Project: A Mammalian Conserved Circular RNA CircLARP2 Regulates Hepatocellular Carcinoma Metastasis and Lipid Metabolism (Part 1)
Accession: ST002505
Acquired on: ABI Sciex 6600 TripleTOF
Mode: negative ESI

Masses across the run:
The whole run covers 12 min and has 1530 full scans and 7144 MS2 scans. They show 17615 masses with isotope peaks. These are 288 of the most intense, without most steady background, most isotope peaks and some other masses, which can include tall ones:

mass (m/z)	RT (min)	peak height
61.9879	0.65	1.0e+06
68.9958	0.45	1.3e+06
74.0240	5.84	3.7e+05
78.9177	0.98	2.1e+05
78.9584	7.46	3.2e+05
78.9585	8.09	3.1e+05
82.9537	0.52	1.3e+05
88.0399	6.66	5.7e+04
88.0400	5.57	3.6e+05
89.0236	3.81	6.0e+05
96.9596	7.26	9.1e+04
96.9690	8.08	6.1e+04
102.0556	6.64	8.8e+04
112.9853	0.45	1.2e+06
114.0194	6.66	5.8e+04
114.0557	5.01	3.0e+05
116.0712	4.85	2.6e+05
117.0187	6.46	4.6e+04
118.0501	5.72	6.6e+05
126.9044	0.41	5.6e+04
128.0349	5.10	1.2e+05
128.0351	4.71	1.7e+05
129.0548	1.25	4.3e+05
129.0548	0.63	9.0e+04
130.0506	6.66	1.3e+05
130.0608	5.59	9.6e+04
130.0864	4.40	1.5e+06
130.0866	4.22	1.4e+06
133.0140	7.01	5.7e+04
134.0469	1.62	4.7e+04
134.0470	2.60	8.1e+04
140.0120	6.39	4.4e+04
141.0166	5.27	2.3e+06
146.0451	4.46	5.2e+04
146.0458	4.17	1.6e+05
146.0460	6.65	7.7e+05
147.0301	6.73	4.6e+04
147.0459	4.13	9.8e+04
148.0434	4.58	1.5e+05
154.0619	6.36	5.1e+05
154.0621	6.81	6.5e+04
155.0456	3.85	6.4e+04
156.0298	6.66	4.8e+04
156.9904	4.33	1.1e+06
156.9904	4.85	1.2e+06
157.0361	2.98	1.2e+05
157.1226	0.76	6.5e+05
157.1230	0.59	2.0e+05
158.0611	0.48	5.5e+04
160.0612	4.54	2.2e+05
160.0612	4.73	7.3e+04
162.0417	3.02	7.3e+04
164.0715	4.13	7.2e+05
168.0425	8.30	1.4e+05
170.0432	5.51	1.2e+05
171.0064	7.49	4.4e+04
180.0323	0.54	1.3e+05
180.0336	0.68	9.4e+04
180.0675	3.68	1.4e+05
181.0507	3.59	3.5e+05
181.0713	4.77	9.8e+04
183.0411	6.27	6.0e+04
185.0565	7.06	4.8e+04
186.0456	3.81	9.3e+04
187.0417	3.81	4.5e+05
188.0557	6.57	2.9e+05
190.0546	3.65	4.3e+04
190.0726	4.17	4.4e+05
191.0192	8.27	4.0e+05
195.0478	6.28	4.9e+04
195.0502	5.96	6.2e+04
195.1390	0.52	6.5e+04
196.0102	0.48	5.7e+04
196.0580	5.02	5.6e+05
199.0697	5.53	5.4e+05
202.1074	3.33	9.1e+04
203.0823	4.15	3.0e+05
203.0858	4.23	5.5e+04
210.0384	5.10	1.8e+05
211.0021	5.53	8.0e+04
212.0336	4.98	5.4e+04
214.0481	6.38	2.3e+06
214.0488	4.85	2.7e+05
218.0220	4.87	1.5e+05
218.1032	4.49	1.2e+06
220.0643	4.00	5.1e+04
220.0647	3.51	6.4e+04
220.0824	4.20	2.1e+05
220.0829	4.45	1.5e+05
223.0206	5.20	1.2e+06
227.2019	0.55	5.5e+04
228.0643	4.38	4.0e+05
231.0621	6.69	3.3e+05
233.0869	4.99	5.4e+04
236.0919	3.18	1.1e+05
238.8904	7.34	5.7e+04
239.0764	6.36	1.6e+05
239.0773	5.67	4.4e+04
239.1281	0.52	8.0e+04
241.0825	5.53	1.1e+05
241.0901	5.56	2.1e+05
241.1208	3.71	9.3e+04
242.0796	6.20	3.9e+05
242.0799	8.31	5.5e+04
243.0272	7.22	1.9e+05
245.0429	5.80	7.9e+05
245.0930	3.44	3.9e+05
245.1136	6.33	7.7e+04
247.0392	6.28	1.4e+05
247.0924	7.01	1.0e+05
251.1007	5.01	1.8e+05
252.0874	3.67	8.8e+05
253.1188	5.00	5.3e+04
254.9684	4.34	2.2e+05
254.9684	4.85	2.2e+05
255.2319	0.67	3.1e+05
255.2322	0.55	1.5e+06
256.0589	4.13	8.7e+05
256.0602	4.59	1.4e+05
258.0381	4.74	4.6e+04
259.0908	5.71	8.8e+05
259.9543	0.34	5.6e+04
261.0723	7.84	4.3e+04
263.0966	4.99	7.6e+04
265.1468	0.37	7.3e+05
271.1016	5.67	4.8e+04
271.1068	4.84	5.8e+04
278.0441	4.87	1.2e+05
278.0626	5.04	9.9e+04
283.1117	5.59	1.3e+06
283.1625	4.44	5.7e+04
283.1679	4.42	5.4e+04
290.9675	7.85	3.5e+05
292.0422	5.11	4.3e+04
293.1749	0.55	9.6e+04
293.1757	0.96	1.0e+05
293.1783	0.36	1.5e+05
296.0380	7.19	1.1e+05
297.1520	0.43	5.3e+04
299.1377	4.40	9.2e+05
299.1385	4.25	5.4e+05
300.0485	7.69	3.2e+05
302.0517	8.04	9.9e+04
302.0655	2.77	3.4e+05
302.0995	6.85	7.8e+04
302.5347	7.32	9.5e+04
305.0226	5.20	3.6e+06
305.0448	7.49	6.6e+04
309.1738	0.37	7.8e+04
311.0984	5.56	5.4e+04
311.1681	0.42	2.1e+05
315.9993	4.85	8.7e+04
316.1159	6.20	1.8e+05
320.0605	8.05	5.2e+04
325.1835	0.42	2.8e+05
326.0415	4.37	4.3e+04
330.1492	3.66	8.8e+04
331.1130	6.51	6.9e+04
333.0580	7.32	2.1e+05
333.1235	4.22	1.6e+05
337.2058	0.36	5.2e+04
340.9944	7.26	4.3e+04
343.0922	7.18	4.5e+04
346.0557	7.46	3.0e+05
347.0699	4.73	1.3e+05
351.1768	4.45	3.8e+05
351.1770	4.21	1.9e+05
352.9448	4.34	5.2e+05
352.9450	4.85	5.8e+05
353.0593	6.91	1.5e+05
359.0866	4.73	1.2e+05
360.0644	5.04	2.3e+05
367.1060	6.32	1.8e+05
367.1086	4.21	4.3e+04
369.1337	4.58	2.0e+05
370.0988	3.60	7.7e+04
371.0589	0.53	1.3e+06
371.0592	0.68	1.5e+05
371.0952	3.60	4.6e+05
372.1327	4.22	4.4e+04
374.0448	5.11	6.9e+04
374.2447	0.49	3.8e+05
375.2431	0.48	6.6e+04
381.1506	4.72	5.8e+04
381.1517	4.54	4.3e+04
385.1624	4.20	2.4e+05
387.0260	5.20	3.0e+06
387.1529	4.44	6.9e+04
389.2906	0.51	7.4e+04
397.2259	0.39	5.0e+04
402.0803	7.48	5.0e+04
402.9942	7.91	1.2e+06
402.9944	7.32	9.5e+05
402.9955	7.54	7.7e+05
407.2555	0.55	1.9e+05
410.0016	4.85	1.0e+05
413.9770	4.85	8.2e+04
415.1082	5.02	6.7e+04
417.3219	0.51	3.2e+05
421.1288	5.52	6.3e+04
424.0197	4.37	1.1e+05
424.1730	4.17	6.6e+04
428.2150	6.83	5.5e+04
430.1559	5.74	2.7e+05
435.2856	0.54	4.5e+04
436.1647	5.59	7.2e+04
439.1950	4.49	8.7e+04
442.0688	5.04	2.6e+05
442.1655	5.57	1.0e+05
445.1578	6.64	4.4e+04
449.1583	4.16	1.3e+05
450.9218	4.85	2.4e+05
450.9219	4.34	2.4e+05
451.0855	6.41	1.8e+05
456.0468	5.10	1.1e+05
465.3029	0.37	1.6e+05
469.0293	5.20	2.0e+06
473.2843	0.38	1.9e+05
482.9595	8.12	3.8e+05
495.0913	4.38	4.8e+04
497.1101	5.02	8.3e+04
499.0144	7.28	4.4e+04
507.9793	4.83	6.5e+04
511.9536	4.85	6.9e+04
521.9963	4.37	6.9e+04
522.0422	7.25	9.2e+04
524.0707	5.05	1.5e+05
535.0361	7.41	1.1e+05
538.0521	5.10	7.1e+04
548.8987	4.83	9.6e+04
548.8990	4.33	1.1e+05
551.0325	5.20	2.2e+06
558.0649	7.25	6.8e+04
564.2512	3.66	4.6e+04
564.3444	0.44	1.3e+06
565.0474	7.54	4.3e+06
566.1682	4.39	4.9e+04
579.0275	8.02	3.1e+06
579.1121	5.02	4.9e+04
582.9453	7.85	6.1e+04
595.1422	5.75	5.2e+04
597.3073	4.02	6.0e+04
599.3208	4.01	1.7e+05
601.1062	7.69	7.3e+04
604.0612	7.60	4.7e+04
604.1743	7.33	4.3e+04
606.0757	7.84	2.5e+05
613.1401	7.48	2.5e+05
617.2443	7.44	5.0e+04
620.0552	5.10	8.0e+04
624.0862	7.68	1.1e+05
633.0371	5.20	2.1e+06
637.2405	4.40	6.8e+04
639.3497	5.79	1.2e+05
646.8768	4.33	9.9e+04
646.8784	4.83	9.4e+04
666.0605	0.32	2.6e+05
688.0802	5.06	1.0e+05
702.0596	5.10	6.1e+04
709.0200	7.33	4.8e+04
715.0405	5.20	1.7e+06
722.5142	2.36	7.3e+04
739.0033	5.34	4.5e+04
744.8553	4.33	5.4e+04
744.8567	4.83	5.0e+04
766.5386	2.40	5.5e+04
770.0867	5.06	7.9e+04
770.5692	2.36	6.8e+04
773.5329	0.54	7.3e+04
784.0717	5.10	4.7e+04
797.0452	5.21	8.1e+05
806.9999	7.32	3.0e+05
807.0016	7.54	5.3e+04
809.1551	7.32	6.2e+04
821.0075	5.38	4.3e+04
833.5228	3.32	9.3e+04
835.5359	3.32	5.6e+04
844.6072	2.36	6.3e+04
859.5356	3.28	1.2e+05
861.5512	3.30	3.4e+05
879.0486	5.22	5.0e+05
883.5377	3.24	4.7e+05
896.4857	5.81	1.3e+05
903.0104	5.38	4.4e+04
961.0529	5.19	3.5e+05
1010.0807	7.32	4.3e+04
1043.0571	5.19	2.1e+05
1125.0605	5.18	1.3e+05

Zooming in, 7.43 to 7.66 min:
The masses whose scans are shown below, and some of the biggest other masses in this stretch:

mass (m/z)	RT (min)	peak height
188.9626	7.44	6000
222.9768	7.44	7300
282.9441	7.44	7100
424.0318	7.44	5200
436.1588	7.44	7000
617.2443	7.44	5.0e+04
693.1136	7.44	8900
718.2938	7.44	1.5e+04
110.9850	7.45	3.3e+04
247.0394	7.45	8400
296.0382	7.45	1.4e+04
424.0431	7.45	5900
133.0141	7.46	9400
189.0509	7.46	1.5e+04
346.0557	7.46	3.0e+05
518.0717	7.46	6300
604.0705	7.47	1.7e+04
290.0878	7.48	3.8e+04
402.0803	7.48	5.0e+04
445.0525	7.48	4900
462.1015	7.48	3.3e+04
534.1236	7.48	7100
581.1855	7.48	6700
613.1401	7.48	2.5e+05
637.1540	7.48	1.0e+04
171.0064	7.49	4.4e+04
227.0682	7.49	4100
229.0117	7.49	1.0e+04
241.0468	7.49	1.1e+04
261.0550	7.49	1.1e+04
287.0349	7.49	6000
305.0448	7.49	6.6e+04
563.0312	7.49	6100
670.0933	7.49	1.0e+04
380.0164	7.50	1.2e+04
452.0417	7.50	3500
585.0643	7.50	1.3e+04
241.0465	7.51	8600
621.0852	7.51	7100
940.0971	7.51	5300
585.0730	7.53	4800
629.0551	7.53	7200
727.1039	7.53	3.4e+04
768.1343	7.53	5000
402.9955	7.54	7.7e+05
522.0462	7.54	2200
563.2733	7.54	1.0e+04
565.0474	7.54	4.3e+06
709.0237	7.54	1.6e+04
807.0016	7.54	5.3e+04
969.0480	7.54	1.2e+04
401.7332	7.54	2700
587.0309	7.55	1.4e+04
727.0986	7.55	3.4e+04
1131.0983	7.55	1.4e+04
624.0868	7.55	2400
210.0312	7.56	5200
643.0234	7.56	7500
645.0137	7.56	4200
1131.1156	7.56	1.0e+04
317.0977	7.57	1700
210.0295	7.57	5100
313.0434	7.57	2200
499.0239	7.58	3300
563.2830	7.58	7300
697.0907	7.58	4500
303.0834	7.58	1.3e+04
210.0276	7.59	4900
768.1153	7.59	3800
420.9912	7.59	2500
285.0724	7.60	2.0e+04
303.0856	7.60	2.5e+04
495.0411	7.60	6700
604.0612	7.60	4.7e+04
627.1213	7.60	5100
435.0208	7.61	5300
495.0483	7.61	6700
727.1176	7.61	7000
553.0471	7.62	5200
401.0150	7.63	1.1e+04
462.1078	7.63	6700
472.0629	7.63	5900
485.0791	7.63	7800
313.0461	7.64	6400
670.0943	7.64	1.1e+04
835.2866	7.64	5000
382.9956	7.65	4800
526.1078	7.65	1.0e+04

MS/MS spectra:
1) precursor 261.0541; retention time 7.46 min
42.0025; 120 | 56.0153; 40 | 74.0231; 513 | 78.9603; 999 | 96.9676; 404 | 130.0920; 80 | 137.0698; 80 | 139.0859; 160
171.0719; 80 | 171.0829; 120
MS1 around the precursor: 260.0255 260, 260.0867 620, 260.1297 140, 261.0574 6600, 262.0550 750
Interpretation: Likely inorganic or metal-containing ion. This scan alone may not settle the call. Confidence 0.70.

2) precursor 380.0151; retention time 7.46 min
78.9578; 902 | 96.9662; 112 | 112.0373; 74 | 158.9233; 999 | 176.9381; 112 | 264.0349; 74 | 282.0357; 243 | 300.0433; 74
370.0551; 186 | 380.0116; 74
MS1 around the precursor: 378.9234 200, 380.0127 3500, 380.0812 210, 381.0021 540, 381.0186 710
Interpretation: Ion C8H16NO12P2-, likely [M-H]- of C8H17NO12P2; structure open. Much of the strong signal is not assigned to this ion.

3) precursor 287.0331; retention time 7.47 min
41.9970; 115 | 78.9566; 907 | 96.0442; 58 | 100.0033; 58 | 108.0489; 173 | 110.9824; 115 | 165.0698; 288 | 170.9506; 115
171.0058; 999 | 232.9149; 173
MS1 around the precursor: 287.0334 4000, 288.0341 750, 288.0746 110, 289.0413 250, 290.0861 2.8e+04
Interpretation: By mass alone: 100.0033 C3H2NO3-. Ranked ion formulas (unconfirmed): C14H11N2OS2- 0.08. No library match.

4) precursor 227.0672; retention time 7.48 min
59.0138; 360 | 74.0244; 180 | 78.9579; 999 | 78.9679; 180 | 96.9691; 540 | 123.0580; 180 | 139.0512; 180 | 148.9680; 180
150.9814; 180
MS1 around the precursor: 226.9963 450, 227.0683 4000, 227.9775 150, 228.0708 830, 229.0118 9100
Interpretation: By mass alone: 74.0244 C2H4NO2-, 59.0138 C2H3O2-. Possible markers: 74.0244 (glycinate). Formula: undetermined. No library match.

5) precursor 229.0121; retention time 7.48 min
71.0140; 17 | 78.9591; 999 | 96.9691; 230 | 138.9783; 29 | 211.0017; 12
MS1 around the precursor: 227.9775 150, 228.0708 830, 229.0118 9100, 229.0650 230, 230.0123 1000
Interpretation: Tentatively Ribose-5-phosphate, O=CC(O)C(O)C(O)COP(=O)(O)O (C5H11O8P, [M-H]-). Confidence 0.54.
Ranked candidates for C5H11O8P [M-H]-:
- Ribose-5-phosphate, O=CC(O)C(O)C(O)COP(=O)(O)O: 54%
- Ribose 5-phosphate, O=P(O)(O)OCC1OC(O)C(O)C1O: 8%
- ribose 1-phosphate, O=P(O)(O)OC1OC(CO)C(O)C1O: 6%
- other: 32%
Peak formulas, by exact mass:
- 96.9691 H2O4P-
- 78.9591 O3P-

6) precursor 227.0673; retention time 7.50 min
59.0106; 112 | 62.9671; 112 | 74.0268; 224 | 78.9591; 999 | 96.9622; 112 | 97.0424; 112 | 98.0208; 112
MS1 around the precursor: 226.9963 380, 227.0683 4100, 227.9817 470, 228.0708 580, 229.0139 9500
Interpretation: Ranked ion formulas (unconfirmed): C7H16O6P- 0.33. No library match.

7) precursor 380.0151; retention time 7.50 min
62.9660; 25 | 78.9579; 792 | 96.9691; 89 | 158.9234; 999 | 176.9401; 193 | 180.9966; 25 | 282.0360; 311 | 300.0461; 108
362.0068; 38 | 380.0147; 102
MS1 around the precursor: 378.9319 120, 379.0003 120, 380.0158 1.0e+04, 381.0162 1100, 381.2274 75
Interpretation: Ion C8H16NO12P2-, likely [M-H]- of C8H17NO12P2; structure open.

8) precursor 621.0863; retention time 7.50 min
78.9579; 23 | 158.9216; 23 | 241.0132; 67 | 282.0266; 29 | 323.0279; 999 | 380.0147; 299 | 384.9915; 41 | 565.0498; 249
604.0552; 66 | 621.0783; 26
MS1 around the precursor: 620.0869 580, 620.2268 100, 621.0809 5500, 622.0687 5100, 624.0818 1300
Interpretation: Best ion formula, uncertain: C17H27N4O17P2-. Confidence 0.64.
Ranked candidates for C17H28N4O17P2 [M-H]-:
- NCCNC(=O)C1OC(OP(=O)(O)OP(=O)(O)OCC2OC(n3ccc(=O)[nH]c3=O)C(O)C2O)C(O)C(O)C1O: 34%
- NCC(=O)NC1C(OP(=O)(O)OP(=O)(O)OCC2OC(n3ccc(=O)[nH]c3=O)C(O)C2O)OC(CO)C(O)C1O: 10%
- other: 56%
Peak formulas, by exact mass:
- 621.0783 C17H27N4O17P2- precursor
- 604.0552 C17H24N3O17P2- loss of NH3
- 565.0498 C15H23N2O17P2- loss of C2H4N2

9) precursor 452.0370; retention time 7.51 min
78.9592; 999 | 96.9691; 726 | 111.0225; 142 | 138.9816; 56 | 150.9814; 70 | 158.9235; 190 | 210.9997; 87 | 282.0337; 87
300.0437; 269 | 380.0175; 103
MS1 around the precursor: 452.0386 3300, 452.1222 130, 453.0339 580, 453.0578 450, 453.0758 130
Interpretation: Likely inorganic or metal-containing ion. This scan alone may not settle the call. Confidence 0.70.

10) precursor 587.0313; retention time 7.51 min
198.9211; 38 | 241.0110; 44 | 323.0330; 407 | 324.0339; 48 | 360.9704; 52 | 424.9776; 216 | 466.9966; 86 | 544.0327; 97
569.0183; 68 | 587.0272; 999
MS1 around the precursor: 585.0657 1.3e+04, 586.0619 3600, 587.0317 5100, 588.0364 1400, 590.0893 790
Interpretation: Likely Uridine diphosphate glucose, O=c1nc(O)ccn1C1OC(COP(=O)(O)OP(=O)(O)OC2OC(CO)C(O)C(O)C2O)C(O)C1O or a close isomer (C15H24N2O17P2, [M+Na-2H]-). Another ion of the same compound would help confirm this. Confidence 0.83.
Peak formulas, by exact mass:
- 587.0272 C15H22N2NaO17P2- precursor
- 569.0183 C15H20N2NaO16P2- loss of H2O
- 424.9776 C9H12N2NaO12P2-
- 198.9211 C2HO7P2-

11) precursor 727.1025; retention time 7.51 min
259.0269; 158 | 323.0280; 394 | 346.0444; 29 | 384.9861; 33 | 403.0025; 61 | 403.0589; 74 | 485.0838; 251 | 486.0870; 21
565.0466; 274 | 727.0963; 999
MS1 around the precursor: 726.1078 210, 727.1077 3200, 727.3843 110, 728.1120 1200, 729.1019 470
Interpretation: Tentatively O=c1ccn(C2OC(COP(=O)(O)OP(=O)(O)OC3OC(CO)C(OC4OC(CO)C(O)C(O)C4O)C(O)C3O)C(O)C2O)c(=O)[nH]1 or a related isomer (C21H34N2O22P2, [M-H]-). Confidence 0.52.
Ranked candidates for C21H34N2O22P2 [M-H]-:
- O=c1ccn(C2OC(COP(=O)(O)OP(=O)(O)OC3OC(CO)C(OC4OC(CO)C(O)C(O)C4O)C(O)C3O)C(O)C2O)c(=O)[nH]1: 34%
- O=c1ccn(C2OC(COP(=O)(OC3OC(CO)C(O)C(O)C3O)OP(=O)(O)OC3OC(CO)C(O)C(O)C3O)C(O)C2O)c(=O)[nH]1 (in silico): 4%
- O=c1nc(OC2OC(CO)C(O)C(O)C2O)ccn1C1OC(COP(=O)(O)OP(=O)(O)OC2OC(CO)C(O)C(O)C2O)C(O)C1O (in silico): 4%
- other: 58%
Peak formulas, by exact mass:
- 727.0963 C21H33N2O22P2- precursor
- 565.0466 C15H23N2O17P2-
- 346.0444 C9H18NO9P2-

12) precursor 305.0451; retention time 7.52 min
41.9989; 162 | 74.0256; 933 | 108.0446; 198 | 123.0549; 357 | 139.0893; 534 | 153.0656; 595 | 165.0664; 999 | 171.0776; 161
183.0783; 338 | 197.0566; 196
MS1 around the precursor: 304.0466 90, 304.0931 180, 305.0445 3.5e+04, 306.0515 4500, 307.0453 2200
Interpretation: Best ion formula, uncertain: C10H13N2O7S-. Confidence 0.63.
Peak formulas, by exact mass:
- 197.0566 C8H9N2O4-
- 183.0783 C8H11N2O3-
- 171.0776 C7H11N2O3-
- 165.0664 C8H9N2O2-
- 153.0656 C7H9N2O2-
- 108.0446 C6H6NO-
- 74.0256 C2H4NO2-
- 41.9989 CNO-

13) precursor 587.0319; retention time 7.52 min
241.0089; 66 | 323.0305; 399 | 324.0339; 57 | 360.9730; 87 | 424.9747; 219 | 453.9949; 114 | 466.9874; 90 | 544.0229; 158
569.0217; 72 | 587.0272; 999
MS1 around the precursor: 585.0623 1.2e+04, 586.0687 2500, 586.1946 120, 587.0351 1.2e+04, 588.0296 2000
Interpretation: Likely Uridine diphosphate glucose, O=c1nc(O)ccn1C1OC(COP(=O)(O)OP(=O)(O)OC2OC(CO)C(O)C(O)C2O)C(O)C1O or a close isomer (C15H24N2O17P2, [M+Na-2H]-). Another ion of the same compound would help confirm this. Confidence 0.83.
Peak formulas, by exact mass:
- 587.0272 C15H22N2NaO17P2- precursor
- 569.0217 C15H20N2NaO16P2- loss of H2O
- 544.0229 C14H21NNaO16P2- loss of HNCO

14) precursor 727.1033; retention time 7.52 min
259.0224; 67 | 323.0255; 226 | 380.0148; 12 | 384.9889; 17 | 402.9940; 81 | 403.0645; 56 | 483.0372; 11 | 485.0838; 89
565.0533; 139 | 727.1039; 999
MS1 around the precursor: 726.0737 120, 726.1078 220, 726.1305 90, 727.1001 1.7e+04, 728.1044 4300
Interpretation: Tentatively O=c1ccn(C2OC(COP(=O)(O)OP(=O)(O)OC3OC(CO)C(OC4OC(CO)C(O)C(O)C4O)C(O)C3O)C(O)C2O)c(=O)[nH]1 or a related isomer (C21H34N2O22P2, [M-H]-). Confidence 0.52.
Ranked candidates for C21H34N2O22P2 [M-H]-:
- O=c1ccn(C2OC(COP(=O)(O)OP(=O)(O)OC3OC(CO)C(OC4OC(CO)C(O)C(O)C4O)C(O)C3O)C(O)C2O)c(=O)[nH]1: 18%
- O=c1nc(OC2OC(CO)C(O)C(O)C2O)ccn1C1OC(COP(=O)(O)OP(=O)(O)OC2OC(CO)C(O)C(O)C2O)C(O)C1O (in silico): 4%
- O=c1ccn(C2OC(COP(=O)(OC3OC(CO)C(O)C(O)C3O)OP(=O)(O)OC3OC(CO)C(O)C(O)C3O)C(O)C2O)c(=O)[nH]1 (in silico): 3%
- other: 75%
Peak formulas, by exact mass:
- 727.1039 C21H33N2O22P2- precursor
- 402.9940 C9H13N2O12P2-

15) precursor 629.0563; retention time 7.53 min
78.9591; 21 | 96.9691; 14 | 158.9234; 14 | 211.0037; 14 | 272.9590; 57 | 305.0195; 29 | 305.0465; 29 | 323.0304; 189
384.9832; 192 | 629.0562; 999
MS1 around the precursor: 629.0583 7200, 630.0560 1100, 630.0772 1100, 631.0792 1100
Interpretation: Ion C18H23N4O17P2-, likely [M-H]- of C18H24N4O17P2; structure open. Confidence 0.75.
Ranked candidates for C18H24N4O17P2 [M-H]-:
- O=c1ccn(C2OC(COP(=O)(O)OP(=O)(O)OCC3OC(n4ccc(=O)[nH]c4=O)C(O)C3O)C(O)C2O)c(=O)[nH]1: 38%
- O=c1ccn(C2OC(COP(=O)(O)OC3C(O)C(CO)OC3n3ccc(=O)[nH]c3=O)C(OP(=O)(O)O)C2O)c(=O)[nH]1: 5%
- O=c1ccn(C2OC(COP(=O)(O)OC3C(COP(=O)(O)O)OC(n4ccc(=O)[nH]c4=O)C3O)C(O)C2O)c(=O)[nH]1: 4%
- O=c1ccn(C2OC(COP(=O)(O)OC3C(O)C(CO)OC3n3ccc(=O)[nH]c3=O)C(O)C2OP(=O)(O)O)c(=O)[nH]1: 3%
- other: 50%
Peak formulas, by exact mass:
- 629.0562 C18H23N4O17P2- precursor
- 96.9691 H2O4P-
- 78.9591 O3P-

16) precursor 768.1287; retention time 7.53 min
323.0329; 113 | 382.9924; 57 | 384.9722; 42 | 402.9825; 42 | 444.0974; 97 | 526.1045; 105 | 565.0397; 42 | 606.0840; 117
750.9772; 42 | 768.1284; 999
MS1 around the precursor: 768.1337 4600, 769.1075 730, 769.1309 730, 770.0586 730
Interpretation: Ion C23H36N3O22P2-, likely [M-H]- of C23H37N3O22P2; structure open. This scan alone may not settle the call. Confidence 0.86.
Ranked candidates for C23H37N3O22P2 [M-H]-:
- CC(=O)NC1C(OP(=O)(O)OP(=O)(O)OCC2OC(n3ccc(=O)[nH]c3=O)C(O)C2O)OC(CO)C(O)C1OC1OC(CO)C(O)C(O)C1O: 28%
- CC(=O)NC1C(OP(=O)(O)OP(=O)(O)OCC2OC(n3ccc(=O)[nH]c3=O)C(O)C2O)OC(CO)C(OC2OC(CO)C(O)C(O)C2O)C1O: 15%
- other: 57%

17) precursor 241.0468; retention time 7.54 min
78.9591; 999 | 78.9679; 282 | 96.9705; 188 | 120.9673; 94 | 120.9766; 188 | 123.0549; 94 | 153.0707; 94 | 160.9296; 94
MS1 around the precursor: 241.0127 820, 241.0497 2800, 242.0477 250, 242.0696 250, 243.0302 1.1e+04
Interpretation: Likely inorganic or metal-containing ion. Confidence 0.65.

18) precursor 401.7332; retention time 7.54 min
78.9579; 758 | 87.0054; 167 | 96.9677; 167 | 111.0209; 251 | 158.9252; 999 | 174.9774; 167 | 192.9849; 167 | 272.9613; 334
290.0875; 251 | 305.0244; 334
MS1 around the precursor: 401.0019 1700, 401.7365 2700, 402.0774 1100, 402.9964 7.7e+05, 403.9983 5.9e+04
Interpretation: Likely inorganic or metal-containing ion. Confidence 0.80.

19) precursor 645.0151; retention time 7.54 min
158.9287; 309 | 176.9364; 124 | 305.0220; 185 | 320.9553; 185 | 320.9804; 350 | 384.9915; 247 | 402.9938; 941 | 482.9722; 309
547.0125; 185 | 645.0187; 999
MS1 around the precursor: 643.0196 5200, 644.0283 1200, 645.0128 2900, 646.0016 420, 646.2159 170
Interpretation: Tentatively O=c1ccn(C2OC(COP(=O)(O)OP(=O)(O)OP(=O)(O)OC3OC(CO)C(O)C(O)C3O)C(O)C2O)c(=O)[nH]1 or a related isomer (C15H25N2O20P3, [M-H]-). Confidence 0.65. Likely class: Pyrimidine nucleotides.
Peak formulas, by exact mass:
- 645.0187 C15H24N2O20P3- precursor
- 305.0220 C14H10O6P-

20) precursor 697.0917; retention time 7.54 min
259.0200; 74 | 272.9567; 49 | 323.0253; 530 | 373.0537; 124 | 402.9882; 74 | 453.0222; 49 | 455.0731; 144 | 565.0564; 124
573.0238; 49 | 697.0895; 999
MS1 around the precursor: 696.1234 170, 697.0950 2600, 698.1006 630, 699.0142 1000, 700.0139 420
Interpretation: Ion C20H31N2O21P2-, likely [M-H]- of C20H32N2O21P2; structure open. Confidence 0.83. Likely class: Pyrimidine nucleotides.
Ranked candidates for C20H32N2O21P2 [M-H]-:
- O=c1nc(O)ccn1C1OC(COP(=O)(O)OP(=O)(O)OC2OCC(O)C(O)C2OC2OC(CO)C(O)C(O)C2O)C(O)C1O (in silico): 8%
- O=c1nc(O)ccn1C1OC(COP(=O)(O)OP(=O)(O)OC2OC(CO)C(O)C(O)C2OC2OCC(O)C(O)C2O)C(O)C1O (in silico): 3%
- other: 89%

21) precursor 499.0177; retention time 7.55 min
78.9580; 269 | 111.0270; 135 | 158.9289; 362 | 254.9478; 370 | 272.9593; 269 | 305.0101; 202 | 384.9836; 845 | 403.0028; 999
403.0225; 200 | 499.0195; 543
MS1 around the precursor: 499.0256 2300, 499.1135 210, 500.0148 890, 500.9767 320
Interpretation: Likely inorganic or metal-containing ion. This scan alone may not settle the call. Confidence 0.59.

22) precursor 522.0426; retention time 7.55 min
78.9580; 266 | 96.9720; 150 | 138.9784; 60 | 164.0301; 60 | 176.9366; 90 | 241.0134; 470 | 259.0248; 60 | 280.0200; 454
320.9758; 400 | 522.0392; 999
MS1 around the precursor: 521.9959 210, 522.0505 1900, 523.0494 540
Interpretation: Best ion formula, uncertain: C15H18N5O12P2-. This scan alone may not settle the call. Confidence 0.83.
Peak formulas, by exact mass:
- 522.0392 C15H18N5O12P2- precursor
- 164.0301 C3H6N3O5-
- 78.9580 O3P-

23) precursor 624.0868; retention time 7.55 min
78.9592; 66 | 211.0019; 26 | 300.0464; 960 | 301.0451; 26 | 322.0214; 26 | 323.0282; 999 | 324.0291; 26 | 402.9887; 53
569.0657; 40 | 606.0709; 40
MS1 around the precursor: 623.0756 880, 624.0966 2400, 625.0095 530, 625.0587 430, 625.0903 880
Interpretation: Ranked ion formulas (unconfirmed): C17H28N3O18P2- 0.25. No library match.

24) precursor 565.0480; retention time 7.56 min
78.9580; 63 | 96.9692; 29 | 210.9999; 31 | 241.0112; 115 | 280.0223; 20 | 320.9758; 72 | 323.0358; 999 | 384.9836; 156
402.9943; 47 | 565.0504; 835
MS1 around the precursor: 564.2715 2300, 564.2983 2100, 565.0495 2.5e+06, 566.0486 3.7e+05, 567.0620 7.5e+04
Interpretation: Elutes with scan 10, and together they fit one molecule, C15H24N2O17P2, as [M+Na-2H]- there and [M-H]- here. So this ion is probably C15H23N2O17P2-.
Peak formulas, by exact mass:
- 565.0504 C15H23N2O17P2- precursor
- 402.9943 C9H13N2O12P2-
- 384.9836 C9H11N2O11P2-
- 78.9580 O3P-

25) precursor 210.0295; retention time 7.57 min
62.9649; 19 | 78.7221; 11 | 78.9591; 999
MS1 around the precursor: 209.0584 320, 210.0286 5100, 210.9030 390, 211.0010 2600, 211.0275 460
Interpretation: Likely Phosphocreatine, CN(CC(=O)O)C(=N)NP(=O)(O)O (C4H10N3O5P, [M-H]-). Confidence 0.79. Likely class: Carboxylic acids and derivatives.
Ranked candidates for C4H10N3O5P [M-H]-:
- Phosphocreatine, CN(CC(=O)O)C(=N)NP(=O)(O)O: 79%
- CC(NC(=N)NP(=O)(O)O)C(=O)O (in silico): 3%
- other: 18%
Peak formulas, by exact mass:
- 78.9591 O3P- metaphosphate

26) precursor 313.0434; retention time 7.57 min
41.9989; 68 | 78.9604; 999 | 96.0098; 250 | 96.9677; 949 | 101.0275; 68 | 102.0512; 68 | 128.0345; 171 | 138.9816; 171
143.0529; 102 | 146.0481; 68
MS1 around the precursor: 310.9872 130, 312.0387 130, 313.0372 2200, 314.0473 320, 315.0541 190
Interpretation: Best ion formula, uncertain: C8H14N2O9P-. This scan alone may not settle the call.

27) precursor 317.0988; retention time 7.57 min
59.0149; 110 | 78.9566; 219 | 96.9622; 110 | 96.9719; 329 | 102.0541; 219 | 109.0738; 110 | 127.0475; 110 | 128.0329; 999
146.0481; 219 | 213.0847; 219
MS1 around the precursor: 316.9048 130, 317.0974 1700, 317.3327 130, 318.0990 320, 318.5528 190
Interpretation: Best ion formula, uncertain: C12H17N2O8-.

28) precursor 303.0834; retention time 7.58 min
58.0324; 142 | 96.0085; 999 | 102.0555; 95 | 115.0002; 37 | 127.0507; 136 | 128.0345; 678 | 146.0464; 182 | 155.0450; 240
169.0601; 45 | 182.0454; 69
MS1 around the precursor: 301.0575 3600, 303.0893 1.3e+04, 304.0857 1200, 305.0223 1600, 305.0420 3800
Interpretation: Putatively spaglumic acid (C11H16N2O8, [M-H]-): CC(=O)NC(CC(=O)O)C(=O)NC(CCC(=O)O)C(=O)O.
Peak formulas, by exact mass:
- 182.0454 C8H8NO4-
- 155.0450 C6H7N2O3-
- 146.0464 C5H8NO4- (piece *NC(CCC(=O)O)C(=O)O)
- 128.0345 C5H6NO3- (piece *C(CC(=O)O)NC(C)=O)
- 102.0555 C4H8NO2-
- 96.0085 C4H2NO2-

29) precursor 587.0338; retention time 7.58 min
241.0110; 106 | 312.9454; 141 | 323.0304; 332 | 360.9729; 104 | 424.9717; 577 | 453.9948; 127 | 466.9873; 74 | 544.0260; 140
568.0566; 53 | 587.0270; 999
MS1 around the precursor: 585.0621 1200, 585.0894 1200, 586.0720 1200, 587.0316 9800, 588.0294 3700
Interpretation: Likely Uridine diphosphate glucose, O=c1nc(O)ccn1C1OC(COP(=O)(O)OP(=O)(O)OC2OC(CO)C(O)C(O)C2O)C(O)C1O or a close isomer (C15H24N2O17P2, [M+Na-2H]-). Confidence 0.83. Likely class: Pyrimidine nucleotides. Another ion of the same compound would help confirm this.
Peak formulas, by exact mass:
- 587.0270 C15H22N2NaO17P2- precursor
- 544.0260 C14H21NNaO16P2- loss of HNCO

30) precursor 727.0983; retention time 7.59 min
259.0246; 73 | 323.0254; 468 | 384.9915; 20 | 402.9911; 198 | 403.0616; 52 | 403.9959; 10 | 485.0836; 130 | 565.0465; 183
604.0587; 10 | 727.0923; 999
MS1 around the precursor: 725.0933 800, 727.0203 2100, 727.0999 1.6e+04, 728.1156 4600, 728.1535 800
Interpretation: Neutral losses: C6H10O5 to 565.0465, C12H20O10 to 402.9911. Formula: undetermined. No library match. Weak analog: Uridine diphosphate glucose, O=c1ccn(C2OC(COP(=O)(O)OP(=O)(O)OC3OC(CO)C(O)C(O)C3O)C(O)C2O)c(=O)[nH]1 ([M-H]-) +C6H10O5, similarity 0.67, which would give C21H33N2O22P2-.

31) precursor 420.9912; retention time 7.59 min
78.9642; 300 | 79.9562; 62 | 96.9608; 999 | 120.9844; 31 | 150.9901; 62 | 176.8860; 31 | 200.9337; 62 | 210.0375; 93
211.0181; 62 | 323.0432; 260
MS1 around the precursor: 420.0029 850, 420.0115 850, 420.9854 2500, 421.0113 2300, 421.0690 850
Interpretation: Likely inorganic or metal-containing ion. Confidence 0.65.

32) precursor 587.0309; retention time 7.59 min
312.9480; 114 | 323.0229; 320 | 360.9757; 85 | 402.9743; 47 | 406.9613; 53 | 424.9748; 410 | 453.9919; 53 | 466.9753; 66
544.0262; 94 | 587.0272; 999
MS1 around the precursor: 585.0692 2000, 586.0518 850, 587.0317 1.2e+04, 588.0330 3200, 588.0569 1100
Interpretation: Composition C15H22N2NaO17P2-; not identified further. Another ion of the same compound would help confirm this. Confidence 0.95.
Peak formulas, by exact mass:
- 587.0272 C15H22N2NaO17P2- precursor
- 544.0262 C14H21NNaO16P2- loss of HNCO

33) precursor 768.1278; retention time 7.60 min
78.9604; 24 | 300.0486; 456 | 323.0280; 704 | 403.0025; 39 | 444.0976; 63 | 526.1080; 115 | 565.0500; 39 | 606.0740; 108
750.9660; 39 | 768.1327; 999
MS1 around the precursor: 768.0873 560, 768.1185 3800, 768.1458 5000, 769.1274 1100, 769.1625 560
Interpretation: Ion C23H36N3O22P2-, likely [M-H]- of C23H37N3O22P2; structure open. Confidence 0.88.
Ranked candidates for C23H37N3O22P2 [M-H]-:
- CC(=O)NC1C(OP(=O)(O)OP(=O)(O)OCC2OC(n3ccc(=O)[nH]c3=O)C(O)C2O)OC(CO)C(O)C1OC1OC(CO)C(O)C(O)C1O: 35%
- CC(=O)NC1C(OP(=O)(O)OP(=O)(O)OCC2OC(n3ccc(=O)[nH]c3=O)C(O)C2O)OC(CO)C(OC2OC(CO)C(O)C(O)C2O)C1O: 19%
- other: 46%
Peak formulas, by exact mass:
- 768.1327 C23H36N3O22P2- precursor
- 606.0740 C17H26N3O17P2-

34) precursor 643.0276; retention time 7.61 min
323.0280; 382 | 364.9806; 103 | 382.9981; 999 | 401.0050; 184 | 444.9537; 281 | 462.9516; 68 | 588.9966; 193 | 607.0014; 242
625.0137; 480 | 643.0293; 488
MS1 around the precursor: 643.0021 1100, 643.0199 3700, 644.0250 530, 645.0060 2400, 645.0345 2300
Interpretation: Neutral losses: H2O to 625.0137, 3 H2O to 588.9966. Ranked ion formulas (unconfirmed): C24H21O17P2- 0.33. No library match.

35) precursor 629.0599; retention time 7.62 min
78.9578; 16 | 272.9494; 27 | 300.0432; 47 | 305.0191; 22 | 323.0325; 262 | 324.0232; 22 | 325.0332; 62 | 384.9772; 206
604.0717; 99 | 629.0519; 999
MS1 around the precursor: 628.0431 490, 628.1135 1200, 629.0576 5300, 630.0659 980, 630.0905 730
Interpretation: Best ion formula, uncertain: C18H23N4O17P2-. This scan alone may not settle the call. Confidence 0.67.
Peak formulas, by exact mass:
- 629.0519 C18H23N4O17P2- precursor
- 78.9578 O3P-

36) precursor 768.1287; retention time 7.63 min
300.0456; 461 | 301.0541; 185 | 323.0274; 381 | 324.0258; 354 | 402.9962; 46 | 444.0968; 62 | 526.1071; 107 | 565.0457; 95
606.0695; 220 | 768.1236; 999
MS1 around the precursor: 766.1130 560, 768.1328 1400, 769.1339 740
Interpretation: Ion C23H36N3O22P2-, likely [M-H]- of C23H37N3O22P2; structure open. Confidence 0.85.
Ranked candidates for C23H37N3O22P2 [M-H]-:
- CC(=O)NC1C(OP(=O)(O)OP(=O)(O)OCC2OC(n3ccc(=O)[nH]c3=O)C(O)C2O)OC(CO)C(O)C1OC1OC(CO)C(O)C(O)C1O: 34%
- CC(=O)NC1C(OP(=O)(O)OP(=O)(O)OCC2OC(n3ccc(=O)[nH]c3=O)C(O)C2O)OC(CO)C(OC2OC(CO)C(O)C(O)C2O)C1O: 19%
- other: 47%

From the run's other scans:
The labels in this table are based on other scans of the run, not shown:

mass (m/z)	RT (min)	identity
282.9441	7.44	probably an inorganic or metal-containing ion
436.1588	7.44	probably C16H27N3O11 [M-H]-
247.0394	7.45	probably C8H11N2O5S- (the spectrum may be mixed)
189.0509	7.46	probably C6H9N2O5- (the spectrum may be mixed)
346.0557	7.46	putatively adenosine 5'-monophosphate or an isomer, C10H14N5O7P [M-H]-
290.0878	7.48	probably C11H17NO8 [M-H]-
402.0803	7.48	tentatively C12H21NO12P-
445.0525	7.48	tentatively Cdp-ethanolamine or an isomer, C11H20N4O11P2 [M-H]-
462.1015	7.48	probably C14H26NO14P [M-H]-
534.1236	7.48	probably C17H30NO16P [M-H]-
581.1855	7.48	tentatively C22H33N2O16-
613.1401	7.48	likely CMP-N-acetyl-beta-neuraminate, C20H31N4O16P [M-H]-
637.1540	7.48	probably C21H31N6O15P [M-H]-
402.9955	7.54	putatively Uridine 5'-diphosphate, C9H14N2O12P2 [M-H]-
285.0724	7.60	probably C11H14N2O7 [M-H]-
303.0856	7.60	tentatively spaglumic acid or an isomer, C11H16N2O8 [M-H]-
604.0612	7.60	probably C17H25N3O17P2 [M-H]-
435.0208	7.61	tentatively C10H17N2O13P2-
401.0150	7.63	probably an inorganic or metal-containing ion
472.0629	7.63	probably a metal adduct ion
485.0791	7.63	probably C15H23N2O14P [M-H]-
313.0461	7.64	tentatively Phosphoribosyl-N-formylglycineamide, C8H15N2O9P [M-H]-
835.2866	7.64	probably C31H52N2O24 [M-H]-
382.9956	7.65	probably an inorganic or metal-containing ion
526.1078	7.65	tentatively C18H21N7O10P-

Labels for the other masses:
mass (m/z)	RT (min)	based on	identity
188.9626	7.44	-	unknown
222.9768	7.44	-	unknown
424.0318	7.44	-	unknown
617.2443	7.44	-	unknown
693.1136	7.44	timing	probably [2M-H]- of the molecule that gives 346.0557 (putatively adenosine 5'-monophosphate or an isomer)
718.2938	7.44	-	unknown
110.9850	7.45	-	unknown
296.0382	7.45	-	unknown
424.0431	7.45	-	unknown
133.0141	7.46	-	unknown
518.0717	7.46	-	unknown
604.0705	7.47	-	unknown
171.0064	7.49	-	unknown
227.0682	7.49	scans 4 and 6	unknown
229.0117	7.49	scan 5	tentatively Ribose-5-phosphate, C5H11O8P [M-H]-
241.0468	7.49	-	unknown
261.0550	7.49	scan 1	probably an inorganic or metal-containing ion
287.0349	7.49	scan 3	unknown
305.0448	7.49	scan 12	tentatively C10H13N2O7S-
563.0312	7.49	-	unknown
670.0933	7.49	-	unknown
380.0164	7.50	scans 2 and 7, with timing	C8H16NO12P2-, probably an in-source fragment of the molecule that gives 621.0852 (tentatively C17H27N4O17P2-)
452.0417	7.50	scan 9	probably an inorganic or metal-containing ion
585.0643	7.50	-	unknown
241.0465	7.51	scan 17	probably an inorganic or metal-containing ion
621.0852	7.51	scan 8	tentatively C17H27N4O17P2-
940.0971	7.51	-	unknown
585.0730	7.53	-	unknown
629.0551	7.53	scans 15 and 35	probably C18H24N4O17P2 [M-H]-
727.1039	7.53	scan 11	tentatively O=c1ccn(C2OC(COP(=O)(O)OP(=O)(O)OC3OC(CO)C(OC4OC(CO)C(O)C(O)C4O)C(O)C3O)C(O)C2O)c(=O)[nH]1 or an isomer, C21H34N2O22P2 [M-H]-
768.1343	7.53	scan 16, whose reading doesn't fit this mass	unknown
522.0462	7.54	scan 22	tentatively C15H18N5O12P2-
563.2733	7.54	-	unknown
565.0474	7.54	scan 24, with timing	probably [M-H]- of the molecule that gives 587.0309 (likely Uridine diphosphate glucose or an isomer)
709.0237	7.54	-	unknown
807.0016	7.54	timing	probably [2M-H]- of the molecule that gives 402.9955 (putatively Uridine 5'-diphosphate)
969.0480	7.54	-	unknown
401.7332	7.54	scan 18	probably an inorganic or metal-containing ion
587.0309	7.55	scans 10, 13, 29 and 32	likely Uridine diphosphate glucose or an isomer, C15H24N2O17P2 [M+Na-2H]-
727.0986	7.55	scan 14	tentatively O=c1ccn(C2OC(COP(=O)(O)OP(=O)(O)OC3OC(CO)C(OC4OC(CO)C(O)C(O)C4O)C(O)C3O)C(O)C2O)c(=O)[nH]1 or an isomer, C21H34N2O22P2 [M-H]-
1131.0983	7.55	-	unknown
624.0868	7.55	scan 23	unknown
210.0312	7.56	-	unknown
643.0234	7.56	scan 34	unknown
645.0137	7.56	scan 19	tentatively O=c1ccn(C2OC(COP(=O)(O)OP(=O)(O)OP(=O)(O)OC3OC(CO)C(O)C(O)C3O)C(O)C2O)c(=O)[nH]1 or an isomer, C15H25N2O20P3 [M-H]-
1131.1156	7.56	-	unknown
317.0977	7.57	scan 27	tentatively C12H17N2O8-
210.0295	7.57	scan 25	likely Phosphocreatine, C4H10N3O5P [M-H]-
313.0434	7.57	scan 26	tentatively C8H14N2O9P-
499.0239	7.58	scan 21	probably an inorganic or metal-containing ion
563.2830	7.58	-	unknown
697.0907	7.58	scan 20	probably C20H32N2O21P2 [M-H]-
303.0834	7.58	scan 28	putatively spaglumic acid, C11H16N2O8 [M-H]-
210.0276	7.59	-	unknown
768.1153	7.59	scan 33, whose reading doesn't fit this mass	unknown
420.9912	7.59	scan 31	probably an inorganic or metal-containing ion
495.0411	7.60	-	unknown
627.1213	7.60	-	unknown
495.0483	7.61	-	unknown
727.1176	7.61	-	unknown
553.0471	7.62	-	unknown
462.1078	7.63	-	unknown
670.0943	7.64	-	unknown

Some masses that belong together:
- At 7.46 min, 2 masses probably come from one molecule, putatively adenosine 5'-monophosphate or an isomer (C10H14N5O7P): 346.0557 [M-H]- and 693.1136 [2M-H]-.
- At 7.54 min, 2 masses probably come from one molecule, putatively Uridine 5'-diphosphate (C9H14N2O12P2): 402.9955 [M-H]- and 807.0016 [2M-H]-.
- At 7.55 min, 2 masses probably come from one molecule, likely Uridine diphosphate glucose or an isomer (C15H24N2O17P2): 587.0309 [M+Na-2H]- and 565.0474 [M-H]-.